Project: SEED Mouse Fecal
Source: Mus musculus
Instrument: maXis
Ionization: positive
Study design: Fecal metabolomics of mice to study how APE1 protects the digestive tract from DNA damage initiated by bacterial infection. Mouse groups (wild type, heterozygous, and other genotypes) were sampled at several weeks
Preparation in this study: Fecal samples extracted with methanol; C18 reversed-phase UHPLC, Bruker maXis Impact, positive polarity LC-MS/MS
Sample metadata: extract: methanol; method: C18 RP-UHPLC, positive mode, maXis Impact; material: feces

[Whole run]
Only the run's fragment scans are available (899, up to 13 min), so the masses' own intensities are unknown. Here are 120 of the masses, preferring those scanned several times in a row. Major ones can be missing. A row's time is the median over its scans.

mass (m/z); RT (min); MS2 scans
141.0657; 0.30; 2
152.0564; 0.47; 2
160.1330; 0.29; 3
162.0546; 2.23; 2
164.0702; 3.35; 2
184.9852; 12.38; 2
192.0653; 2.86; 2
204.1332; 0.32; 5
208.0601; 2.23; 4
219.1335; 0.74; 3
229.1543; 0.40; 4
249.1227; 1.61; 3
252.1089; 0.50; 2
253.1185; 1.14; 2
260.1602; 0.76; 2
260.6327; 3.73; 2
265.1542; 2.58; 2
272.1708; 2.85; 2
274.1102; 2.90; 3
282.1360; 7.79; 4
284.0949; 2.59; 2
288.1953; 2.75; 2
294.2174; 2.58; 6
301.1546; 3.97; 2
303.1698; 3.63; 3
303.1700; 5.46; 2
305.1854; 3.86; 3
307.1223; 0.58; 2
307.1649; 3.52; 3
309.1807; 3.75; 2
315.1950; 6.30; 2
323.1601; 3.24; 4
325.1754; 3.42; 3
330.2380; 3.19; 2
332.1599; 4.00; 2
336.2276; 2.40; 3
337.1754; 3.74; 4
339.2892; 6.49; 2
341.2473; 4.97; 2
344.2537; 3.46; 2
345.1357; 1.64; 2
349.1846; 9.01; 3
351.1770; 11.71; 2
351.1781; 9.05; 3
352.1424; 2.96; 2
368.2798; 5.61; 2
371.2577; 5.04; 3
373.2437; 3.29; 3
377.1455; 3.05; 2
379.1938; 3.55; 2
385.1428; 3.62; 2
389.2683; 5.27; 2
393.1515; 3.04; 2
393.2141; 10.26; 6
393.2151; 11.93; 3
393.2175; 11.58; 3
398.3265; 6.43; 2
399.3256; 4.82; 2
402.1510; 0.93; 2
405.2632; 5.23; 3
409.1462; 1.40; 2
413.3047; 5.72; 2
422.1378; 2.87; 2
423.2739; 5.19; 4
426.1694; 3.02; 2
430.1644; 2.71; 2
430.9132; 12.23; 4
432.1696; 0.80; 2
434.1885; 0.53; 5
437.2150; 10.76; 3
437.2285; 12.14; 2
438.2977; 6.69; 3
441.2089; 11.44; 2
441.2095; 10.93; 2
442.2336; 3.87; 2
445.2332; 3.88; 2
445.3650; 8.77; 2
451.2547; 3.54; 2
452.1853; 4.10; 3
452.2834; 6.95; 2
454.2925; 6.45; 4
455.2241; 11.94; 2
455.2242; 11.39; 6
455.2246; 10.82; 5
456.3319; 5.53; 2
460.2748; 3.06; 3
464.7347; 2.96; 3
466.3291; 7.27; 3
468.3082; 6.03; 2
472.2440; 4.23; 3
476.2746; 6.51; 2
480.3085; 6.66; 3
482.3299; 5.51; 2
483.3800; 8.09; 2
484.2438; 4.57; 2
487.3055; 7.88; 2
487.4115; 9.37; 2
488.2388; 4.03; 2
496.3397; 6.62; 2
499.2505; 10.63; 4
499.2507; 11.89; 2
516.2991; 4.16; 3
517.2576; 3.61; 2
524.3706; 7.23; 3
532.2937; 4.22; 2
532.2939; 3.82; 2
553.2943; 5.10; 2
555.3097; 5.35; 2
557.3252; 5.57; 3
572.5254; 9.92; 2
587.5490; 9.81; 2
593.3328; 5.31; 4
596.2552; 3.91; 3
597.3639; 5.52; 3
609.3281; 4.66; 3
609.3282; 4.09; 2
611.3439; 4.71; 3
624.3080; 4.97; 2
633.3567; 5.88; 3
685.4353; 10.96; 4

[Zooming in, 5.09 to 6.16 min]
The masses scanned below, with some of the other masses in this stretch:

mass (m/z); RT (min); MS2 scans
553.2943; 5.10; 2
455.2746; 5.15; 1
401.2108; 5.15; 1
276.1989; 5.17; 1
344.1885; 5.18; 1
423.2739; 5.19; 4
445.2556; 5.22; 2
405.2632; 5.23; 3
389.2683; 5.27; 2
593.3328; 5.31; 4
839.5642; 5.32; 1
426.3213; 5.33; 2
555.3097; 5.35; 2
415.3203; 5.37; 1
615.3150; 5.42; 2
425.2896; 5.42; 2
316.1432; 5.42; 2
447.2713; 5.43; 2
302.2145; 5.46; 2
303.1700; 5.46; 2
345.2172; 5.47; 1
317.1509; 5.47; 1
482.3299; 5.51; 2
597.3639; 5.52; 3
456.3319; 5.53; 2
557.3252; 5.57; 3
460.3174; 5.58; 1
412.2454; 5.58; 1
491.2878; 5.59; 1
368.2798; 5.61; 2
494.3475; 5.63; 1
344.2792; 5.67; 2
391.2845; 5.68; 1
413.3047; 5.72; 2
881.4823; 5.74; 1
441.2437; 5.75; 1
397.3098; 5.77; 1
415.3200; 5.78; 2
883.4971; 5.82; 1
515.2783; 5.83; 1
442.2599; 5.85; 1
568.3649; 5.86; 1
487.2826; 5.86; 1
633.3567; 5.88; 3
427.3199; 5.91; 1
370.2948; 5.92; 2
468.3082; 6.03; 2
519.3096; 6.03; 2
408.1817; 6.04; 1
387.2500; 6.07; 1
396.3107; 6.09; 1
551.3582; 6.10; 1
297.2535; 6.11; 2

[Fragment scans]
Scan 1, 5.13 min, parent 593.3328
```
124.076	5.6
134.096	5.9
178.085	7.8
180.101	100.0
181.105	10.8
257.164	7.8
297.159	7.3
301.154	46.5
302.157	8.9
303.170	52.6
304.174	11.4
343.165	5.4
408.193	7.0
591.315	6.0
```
C33H45N4O6+; most likely C33H44N4O6 as [M+H]+. No structure assigned.
Annotated peaks: 343.165 C19H23N2O4+; 303.170 C17H23N2O3+; 301.154 C17H21N2O3+; 297.159 C18H21N2O2+; 257.164 C16H21N2O+; 180.101 C10H14NO2+; 178.085 C10H12NO2+; 134.096 C9H12N+; 124.076 C7H10NO+
Possible structures for C33H44N4O6 [M+H]+ (probability): Urobilinogen, CCC1=C(C)C(Cc2[nH]c(Cc3[nH]c(CC4NC(=O)C(C)=C4CC)c(C)c3CCC(=O)O)c(CCC(=O)O)c2C)NC1=O, p=47%; CCC1=C(C)C(Cc2[nH]c(Cc3[nH]c(CC4NC(=O)C(CC)=C4C)c(C)c3CCC(=O)O)c(CCC(=O)O)c2C)NC1=O, p=14%; something else, p=39%

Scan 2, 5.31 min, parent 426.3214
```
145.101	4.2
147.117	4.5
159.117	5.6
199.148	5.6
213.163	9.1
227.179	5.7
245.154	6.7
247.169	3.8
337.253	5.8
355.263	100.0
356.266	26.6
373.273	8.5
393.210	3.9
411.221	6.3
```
cholic acid, CC(CCC(=O)O)C1CCC2C3C(O)CC4CC(O)CCC4(C)C3CC(O)C12C or a close isomer (C24H40O5, [M+NH4]+). Class: Steroids and steroid derivatives.
Annotated peaks: 373.273 C24H37O3+ (loss of 2 H2O + NH3); 355.263 C24H35O2+; 227.179 C17H23+; 213.163 C16H21+; 199.148 C15H19+; 159.117 C12H15+; 147.117 C11H15+; 145.101 C11H13+
Possible structures for C24H40O5 [M+NH4]+ (probability): cholic acid, CC(CCC(=O)O)C1CCC2C3C(O)CC4CC(O)CCC4(C)C3CC(O)C12C, p=45%; Muricholic acid, CC(CCC(=O)O)C1CCC2C3C(O)C(O)C4CC(O)CCC4(C)C3CCC12C, p=10%; CC(CCC(=O)O)C1C(O)CC2C3C(O)CC4CCCCC4(C)C3CC(O)C21C, p=7%; CC(CCC(=O)O)C1CC(O)C2C3CCC4CC(O)CCC4(C)C3C(O)CC12C, p=5%; 1,3,12-Trihydroxycholan-24-oic acid, CC(CCC(=O)O)C1CCC2C3CCC4CC(O)CC(O)C4(C)C3CC(O)C12C, p=4%; something else, p=29%

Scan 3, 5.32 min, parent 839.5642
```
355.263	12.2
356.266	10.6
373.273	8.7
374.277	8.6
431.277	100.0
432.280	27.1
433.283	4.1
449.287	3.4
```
Comes out with scan 2, and the two masses fit one molecule, C24H40O5, as [M+NH4]+ there and [2M+Na]+ here. So this ion is probably C48H80NaO10+.
Annotated peaks: 373.273 C24H37O3+; 355.263 C24H35O2+

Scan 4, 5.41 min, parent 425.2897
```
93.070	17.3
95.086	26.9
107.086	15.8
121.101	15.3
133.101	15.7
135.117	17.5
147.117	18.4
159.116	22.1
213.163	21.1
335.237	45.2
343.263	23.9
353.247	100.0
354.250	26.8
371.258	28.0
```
C24H41O6+; most likely C24H40O6 as [M+H]+. No structure assigned. Class: Steroids and steroid derivatives.
Annotated peaks: 371.258 C24H35O3+ (loss of 3 H2O); 353.247 C24H33O2+; 343.263 C23H35O2+; 335.237 C24H31O+; 213.163 C16H21+; 159.116 C12H15+; 147.117 C11H15+; 135.117 C10H15+; 133.101 C10H13+; 121.101 C9H13+; 107.086 C8H11+; 95.086 C7H11+; 93.070 C7H9+
Possible structures for C24H40O6 [M+H]+ (probability): CC(CCC(=O)O)C1CCC2C3C(O)C(O)C4CC(O)CCC4(C)C3CC(O)C12C, p=25%; CC(CCC(=O)O)C1CCC2C3C(O)C(O)C4CC(O)C(O)CC4(C)C3CCC12C, p=7%; CC(CCC(=O)O)C1(O)CCC2C3C(O)CC4(O)CC(O)CCC4(C)C3CCC21C, p=5%; CC(CC(O)C(=O)O)C1CCC2C3C(O)C(O)C4CC(O)CCC4(C)C3CCC12C (in silico), p=4%; something else, p=59%

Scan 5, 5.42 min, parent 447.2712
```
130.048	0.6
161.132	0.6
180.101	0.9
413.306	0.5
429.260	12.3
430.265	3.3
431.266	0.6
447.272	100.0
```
Elutes with scan 4, and together they fit one molecule, C24H40O6, as [M+H]+ there and [M+Na]+ here. The ion is then C24H40NaO6+.
Annotated peaks: 447.272 precursor; 429.260 C24H38NaO5+ (loss of H2O); 161.132 C12H17+

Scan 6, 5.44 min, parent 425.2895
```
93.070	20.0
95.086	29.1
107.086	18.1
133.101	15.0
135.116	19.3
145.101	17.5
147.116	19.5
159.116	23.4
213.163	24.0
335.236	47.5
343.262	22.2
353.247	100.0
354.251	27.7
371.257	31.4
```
C24H41O6+; most likely C24H40O6 as [M+H]+. No structure assigned.
Annotated peaks: 371.257 C24H35O3+ (loss of 3 H2O); 353.247 C24H33O2+; 343.262 C23H35O2+; 335.236 C24H31O+; 213.163 C16H21+; 159.116 C12H15+; 147.116 C11H15+; 145.101 C11H13+; 135.116 C10H15+; 133.101 C10H13+; 107.086 C8H11+; 95.086 C7H11+; 93.070 C7H9+
Possible structures for C24H40O6 [M+H]+ (probability): CC(CCC(=O)O)C1CCC2C3C(O)C(O)C4CC(O)CCC4(C)C3CC(O)C12C, p=25%; CC(CCC(=O)O)C1CCC2C3C(O)C(O)C4CC(O)C(O)CC4(C)C3CCC12C, p=7%; CC(CCC(=O)O)C1(O)CCC2C3C(O)CC4(O)CC(O)CCC4(C)C3CCC21C, p=5%; CC(CC(O)C(=O)O)C1CCC2C3C(O)C(O)C4CC(O)CCC4(C)C3CCC12C (in silico), p=4%; something else, p=59%

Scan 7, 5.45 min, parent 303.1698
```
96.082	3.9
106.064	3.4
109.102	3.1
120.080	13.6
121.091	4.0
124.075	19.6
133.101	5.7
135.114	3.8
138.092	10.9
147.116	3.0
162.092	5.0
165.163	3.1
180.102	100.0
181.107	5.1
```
The ion is C17H23N2O3+.
Annotated peaks: 180.102 C10H14NO2+; 162.092 C10H12NO+; 138.092 C8H12NO+; 133.101 C10H13+; 124.075 C7H10NO+; 120.080 C8H10N+

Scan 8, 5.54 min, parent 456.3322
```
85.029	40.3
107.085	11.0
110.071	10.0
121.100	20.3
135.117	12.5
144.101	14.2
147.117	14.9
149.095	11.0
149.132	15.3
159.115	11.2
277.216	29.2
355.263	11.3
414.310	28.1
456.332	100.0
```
acylcarnitine; CAR 18:2;O2; C25H45NO6; [M+H]+.
Annotated peaks: 456.332 precursor; 355.263 C24H35O2+; 277.216 C18H29O2+; 149.132 C11H17+; 149.095 C10H13O+; 147.117 C11H15+; 144.101 C7H14NO2+; 135.117 C10H15+; 121.100 C9H13+; 107.085 C8H11+; 85.029 C4H5O2+

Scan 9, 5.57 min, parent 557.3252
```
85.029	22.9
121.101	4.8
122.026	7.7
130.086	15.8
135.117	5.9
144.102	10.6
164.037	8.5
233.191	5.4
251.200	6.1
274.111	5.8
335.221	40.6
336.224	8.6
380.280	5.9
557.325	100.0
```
Small ions: 144.102 C7H14NO2+, 135.117 C10H15+, 130.086 C6H12NO2+, 121.101 C9H13+, 85.029 C4H5O2+. Ranked ion formulas (unconfirmed): C28H49N2O7S+, score 0.23. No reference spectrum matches.

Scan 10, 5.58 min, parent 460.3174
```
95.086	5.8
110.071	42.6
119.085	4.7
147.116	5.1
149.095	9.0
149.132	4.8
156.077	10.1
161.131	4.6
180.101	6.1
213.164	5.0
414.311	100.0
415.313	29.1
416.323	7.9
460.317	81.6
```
Mass differences fit CH2O2 to 414.311. Small ions: 147.116 C11H15+, 110.071 C5H8N3+, 95.086 C7H11+. Ranked ion formulas (unconfirmed): C26H42N3O4+, score 0.35. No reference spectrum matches. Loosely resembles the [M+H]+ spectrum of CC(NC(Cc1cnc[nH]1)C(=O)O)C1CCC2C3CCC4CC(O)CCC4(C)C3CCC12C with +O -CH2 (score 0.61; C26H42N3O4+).

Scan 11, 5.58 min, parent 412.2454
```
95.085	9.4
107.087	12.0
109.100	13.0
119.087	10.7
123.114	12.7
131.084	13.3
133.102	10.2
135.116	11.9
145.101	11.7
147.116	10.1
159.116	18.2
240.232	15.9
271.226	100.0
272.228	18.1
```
Level 3: LPE 13:0 | C18H38NO7P | [M+H]+.
Annotated peaks: 271.226 C16H31O3+; 240.232 C15H30NO+; 159.116 C12H15+; 147.116 C11H15+; 145.101 C11H13+; 135.116 C10H15+; 133.102 C10H13+; 131.084 C10H11+; 109.100 C8H13+; 95.085 C7H11+

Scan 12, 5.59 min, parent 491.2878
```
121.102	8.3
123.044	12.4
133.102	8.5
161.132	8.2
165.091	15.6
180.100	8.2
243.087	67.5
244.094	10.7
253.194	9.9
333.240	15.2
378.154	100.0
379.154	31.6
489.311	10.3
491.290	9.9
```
Small ions: 165.091 C10H13O2+, 161.132 C12H17+, 123.044 C7H7O2+. No confident formula. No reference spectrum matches.

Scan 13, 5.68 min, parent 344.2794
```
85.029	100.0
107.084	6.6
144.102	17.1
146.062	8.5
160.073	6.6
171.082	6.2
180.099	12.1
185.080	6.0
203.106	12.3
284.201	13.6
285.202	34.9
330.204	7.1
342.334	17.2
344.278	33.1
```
The ion is C19H38NO4+. Class: Fatty Acyls.
Annotated peaks: 344.278 precursor; 185.080 C9H13O4+; 144.102 C7H14NO2+; 107.084 C8H11+; 85.029 C4H5O2+

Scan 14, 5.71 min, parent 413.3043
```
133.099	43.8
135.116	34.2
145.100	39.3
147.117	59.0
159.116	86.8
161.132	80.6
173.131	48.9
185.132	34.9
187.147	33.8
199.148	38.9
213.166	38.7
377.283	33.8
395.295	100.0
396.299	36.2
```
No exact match. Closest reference: Latimerol, CC(CCCC(CO)CO)C1CCC2C3C(O)CC4CC(O)CCC4(C)C3CC(O)C12C ([M+H-2H2O]+ 417.3363), shifted by -4.0313 (-H4). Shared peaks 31, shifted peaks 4. That gives C27H41O3+. The scaffold is a hypothesis.
Annotated peaks: 395.295 C27H39O2+ (loss of H2O); 377.283 C27H37O+ (loss of 2 H2O); 199.148 C15H19+; 185.132 C14H17+; 161.132 C12H17+; 159.116 C12H15+; 147.117 C11H15+; 145.100 C11H13+; 135.116 C10H15+

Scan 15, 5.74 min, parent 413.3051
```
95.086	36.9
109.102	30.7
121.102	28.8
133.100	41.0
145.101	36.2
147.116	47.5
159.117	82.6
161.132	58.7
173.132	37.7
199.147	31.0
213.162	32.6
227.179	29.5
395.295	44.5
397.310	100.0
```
Level 3: related to the [M+H-2H2O]+ ion of Latimerol, CC(CCCC(CO)CO)C1CCC2C3C(O)CC4CC(O)CCC4(C)C3CC(O)C12C, with -H4 (-4.0313 Da). (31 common, 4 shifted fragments) That gives C27H41O3+. The formula is firmer than the structure.
Annotated peaks: 395.295 C27H39O2+ (loss of H2O); 227.179 C17H23+; 199.147 C15H19+; 173.132 C13H17+; 161.132 C12H17+; 159.117 C12H15+; 147.116 C11H15+; 145.101 C11H13+; 133.100 C10H13+; 121.102 C9H13+; 109.102 C8H13+; 95.086 C7H11+

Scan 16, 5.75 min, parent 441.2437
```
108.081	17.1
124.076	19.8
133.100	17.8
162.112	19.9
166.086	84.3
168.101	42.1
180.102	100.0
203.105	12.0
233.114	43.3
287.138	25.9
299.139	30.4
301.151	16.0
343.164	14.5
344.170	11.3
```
Small ions: 162.112 C7H16NO3+, 108.081 C7H10N+. No confident formula. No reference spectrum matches.

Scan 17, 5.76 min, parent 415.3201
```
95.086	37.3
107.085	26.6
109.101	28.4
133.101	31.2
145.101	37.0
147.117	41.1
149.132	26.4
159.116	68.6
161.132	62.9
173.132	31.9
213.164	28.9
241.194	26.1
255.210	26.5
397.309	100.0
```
The ion is C27H43O3+.
Annotated peaks: 397.309 C27H41O2+ (loss of H2O); 255.210 C19H27+; 241.194 C18H25+; 213.164 C16H21+; 173.132 C13H17+; 161.132 C12H17+; 159.116 C12H15+; 149.132 C11H17+; 147.117 C11H15+; 145.101 C11H13+; 133.101 C10H13+; 109.101 C8H13+; 107.085 C8H11+; 95.086 C7H11+

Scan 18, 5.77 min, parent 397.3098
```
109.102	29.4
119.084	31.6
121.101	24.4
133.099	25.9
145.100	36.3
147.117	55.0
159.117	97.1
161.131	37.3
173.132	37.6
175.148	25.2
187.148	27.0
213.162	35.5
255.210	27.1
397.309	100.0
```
The ion is C27H41O2+. Class: Steroids and steroid derivatives.
Annotated peaks: 397.309 precursor; 255.210 C19H27+; 213.162 C16H21+; 187.148 C14H19+; 175.148 C13H19+; 173.132 C13H17+; 161.131 C12H17+; 159.117 C12H15+; 147.117 C11H15+; 145.100 C11H13+; 121.101 C9H13+; 109.102 C8H13+

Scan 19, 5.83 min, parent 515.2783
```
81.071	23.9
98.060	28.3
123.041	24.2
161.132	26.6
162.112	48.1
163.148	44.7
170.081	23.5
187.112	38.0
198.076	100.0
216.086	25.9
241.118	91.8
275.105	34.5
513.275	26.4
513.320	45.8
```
Small ions: 170.081 C8H12NO3+, 163.148 C12H19+, 162.112 C7H16NO3+, 161.132 C12H17+, 98.060 C5H8NO+. No confident formula. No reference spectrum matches.

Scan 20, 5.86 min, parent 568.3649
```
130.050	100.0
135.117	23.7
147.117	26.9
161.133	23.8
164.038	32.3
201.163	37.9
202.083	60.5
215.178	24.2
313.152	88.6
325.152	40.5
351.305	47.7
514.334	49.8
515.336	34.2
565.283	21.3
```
Mass differences fit 3 H2O to 514.334. Small ions: 147.117 C11H15+, 130.050 C5H8NO3+. No confident formula. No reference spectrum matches.

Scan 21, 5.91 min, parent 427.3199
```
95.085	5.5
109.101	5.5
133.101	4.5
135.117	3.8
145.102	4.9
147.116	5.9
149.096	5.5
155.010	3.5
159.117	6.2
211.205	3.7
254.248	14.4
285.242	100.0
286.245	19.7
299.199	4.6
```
Ion formula probably C28H43O3+.
Annotated peaks: 285.242 C17H33O3+; 159.117 C12H15+; 149.096 C10H13O+; 147.116 C11H15+; 145.102 C11H13+; 133.101 C10H13+; 109.101 C8H13+; 95.085 C7H11+

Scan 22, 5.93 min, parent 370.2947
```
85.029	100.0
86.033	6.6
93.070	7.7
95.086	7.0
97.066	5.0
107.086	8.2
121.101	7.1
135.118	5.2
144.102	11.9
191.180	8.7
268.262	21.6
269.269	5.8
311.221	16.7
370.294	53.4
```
Lipid: CAR 14:1 (C21H39NO4, [M+H]+). The chain is known only by its carbons and double bonds.
Annotated peaks: 370.294 precursor; 311.221 C18H31O4+ (loss of C3H9N); 268.262 C17H34NO+; 191.180 C14H23+; 144.102 C7H14NO2+; 121.101 C9H13+; 107.086 C8H11+; 93.070 C7H9+; 85.029 C4H5O2+

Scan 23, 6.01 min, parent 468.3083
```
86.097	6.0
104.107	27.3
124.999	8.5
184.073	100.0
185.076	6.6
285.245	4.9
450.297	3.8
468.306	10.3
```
lysophosphatidylcholine; LPC 14:0; C22H46NO7P; [M+H]+.
Annotated peaks: 468.306 precursor; 184.073 C5H15NO4P+; 124.999 C2H6O4P+; 104.107 C5H14NO+; 86.097 C5H12N+

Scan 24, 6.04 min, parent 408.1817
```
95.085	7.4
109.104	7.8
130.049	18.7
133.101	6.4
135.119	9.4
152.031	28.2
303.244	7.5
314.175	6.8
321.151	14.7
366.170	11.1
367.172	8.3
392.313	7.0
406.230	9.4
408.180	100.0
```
Mass differences fit C2H2O to 366.170. Small ions: 133.101 C10H13+, 130.049 C5H8NO3+, 95.085 C7H11+. No confident formula. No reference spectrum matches.

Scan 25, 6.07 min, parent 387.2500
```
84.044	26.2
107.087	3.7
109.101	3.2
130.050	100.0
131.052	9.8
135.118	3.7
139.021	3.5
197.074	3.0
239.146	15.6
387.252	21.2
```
Small ions: 130.050 C5H8NO3+, 84.044 C4H6NO+. No confident formula. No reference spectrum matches.

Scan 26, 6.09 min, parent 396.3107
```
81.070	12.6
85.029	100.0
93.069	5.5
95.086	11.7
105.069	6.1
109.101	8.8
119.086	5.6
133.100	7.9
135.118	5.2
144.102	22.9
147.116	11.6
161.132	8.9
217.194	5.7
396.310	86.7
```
The ion is C23H42NO4+. Class: Fatty Acyls.
Annotated peaks: 396.310 precursor; 217.194 C16H25+; 161.132 C12H17+; 147.116 C11H15+; 144.102 C7H14NO2+; 133.100 C10H13+; 119.086 C9H11+; 109.101 C8H13+; 105.069 C8H9+; 95.086 C7H11+; 93.069 C7H9+; 85.029 C4H5O2+; 81.070 C6H9+

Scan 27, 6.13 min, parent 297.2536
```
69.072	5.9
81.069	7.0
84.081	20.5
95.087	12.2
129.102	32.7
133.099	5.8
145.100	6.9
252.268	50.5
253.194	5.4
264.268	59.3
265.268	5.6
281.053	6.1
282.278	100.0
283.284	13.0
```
The ion is C17H33N2O2+. This scan alone may not settle the call. Much of the strong signal is not assigned to this ion.

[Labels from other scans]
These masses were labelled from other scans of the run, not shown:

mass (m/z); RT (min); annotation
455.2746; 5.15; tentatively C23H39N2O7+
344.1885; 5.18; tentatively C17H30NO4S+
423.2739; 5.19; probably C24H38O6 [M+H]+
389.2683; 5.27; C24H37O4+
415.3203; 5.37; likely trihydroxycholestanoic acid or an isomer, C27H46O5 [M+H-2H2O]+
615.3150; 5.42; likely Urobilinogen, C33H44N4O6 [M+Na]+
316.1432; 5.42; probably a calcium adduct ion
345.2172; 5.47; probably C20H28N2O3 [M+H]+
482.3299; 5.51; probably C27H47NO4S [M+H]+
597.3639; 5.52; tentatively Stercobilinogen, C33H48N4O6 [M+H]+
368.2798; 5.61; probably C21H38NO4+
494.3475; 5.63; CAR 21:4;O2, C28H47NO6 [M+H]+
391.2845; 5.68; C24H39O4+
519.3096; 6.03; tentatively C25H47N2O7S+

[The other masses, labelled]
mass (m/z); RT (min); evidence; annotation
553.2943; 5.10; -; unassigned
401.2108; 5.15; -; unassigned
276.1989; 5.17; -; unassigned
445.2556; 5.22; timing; probably [M+Na]+ of the molecule that gives 423.2739 (C24H38O6)
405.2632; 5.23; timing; probably [M+H-H2O]+ of the molecule that gives 423.2739 (C24H38O6)
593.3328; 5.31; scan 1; probably C33H44N4O6 [M+H]+
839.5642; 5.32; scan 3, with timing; probably [2M+Na]+ of the molecule that gives 426.3213 (cholic acid or an isomer)
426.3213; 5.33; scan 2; cholic acid or an isomer, C24H40O5 [M+NH4]+
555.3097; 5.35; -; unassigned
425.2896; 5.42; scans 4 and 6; probably C24H40O6 [M+H]+
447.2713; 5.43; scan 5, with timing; probably [M+Na]+ of the molecule that gives 425.2896 (C24H40O6)
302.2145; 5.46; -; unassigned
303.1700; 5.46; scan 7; C17H23N2O3+
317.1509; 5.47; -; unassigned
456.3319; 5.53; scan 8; CAR 18:2;O2, C25H45NO6 [M+H]+
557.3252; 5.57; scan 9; unassigned
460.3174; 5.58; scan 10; unassigned
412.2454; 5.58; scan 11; LPE 13:0, C18H38NO7P [M+H]+
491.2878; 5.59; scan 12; unassigned
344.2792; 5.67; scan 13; C19H38NO4+
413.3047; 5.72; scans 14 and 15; C27H41O3+
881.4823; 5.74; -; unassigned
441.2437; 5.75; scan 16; unassigned
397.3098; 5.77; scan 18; C27H41O2+
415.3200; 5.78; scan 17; C27H43O3+
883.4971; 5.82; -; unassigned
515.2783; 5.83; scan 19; unassigned
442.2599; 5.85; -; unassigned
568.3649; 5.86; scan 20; unassigned
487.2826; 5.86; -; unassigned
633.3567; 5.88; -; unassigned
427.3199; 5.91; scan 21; tentatively C28H43O3+
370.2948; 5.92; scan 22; CAR 14:1, C21H39NO4 [M+H]+
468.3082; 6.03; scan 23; LPC 14:0, C22H46NO7P [M+H]+
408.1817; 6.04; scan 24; unassigned
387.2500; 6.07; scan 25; unassigned
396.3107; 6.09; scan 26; C23H42NO4+
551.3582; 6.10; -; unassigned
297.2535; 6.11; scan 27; probably C17H33N2O2+ (the spectrum may be mixed)

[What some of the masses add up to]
- At 5.19 min, 3 masses probably come from one molecule, C24H38O6: 423.2739 [M+H]+, 445.2556 [M+Na]+ and 405.2632 [M+H-H2O]+.
- At 5.33 min, 2 masses probably come from one molecule, cholic acid or an isomer (C24H40O5): 426.3213 [M+NH4]+ and 839.5642 [2M+Na]+.
- At 5.42 min, 2 masses probably come from one molecule, C24H40O6: 425.2896 [M+H]+ and 447.2713 [M+Na]+.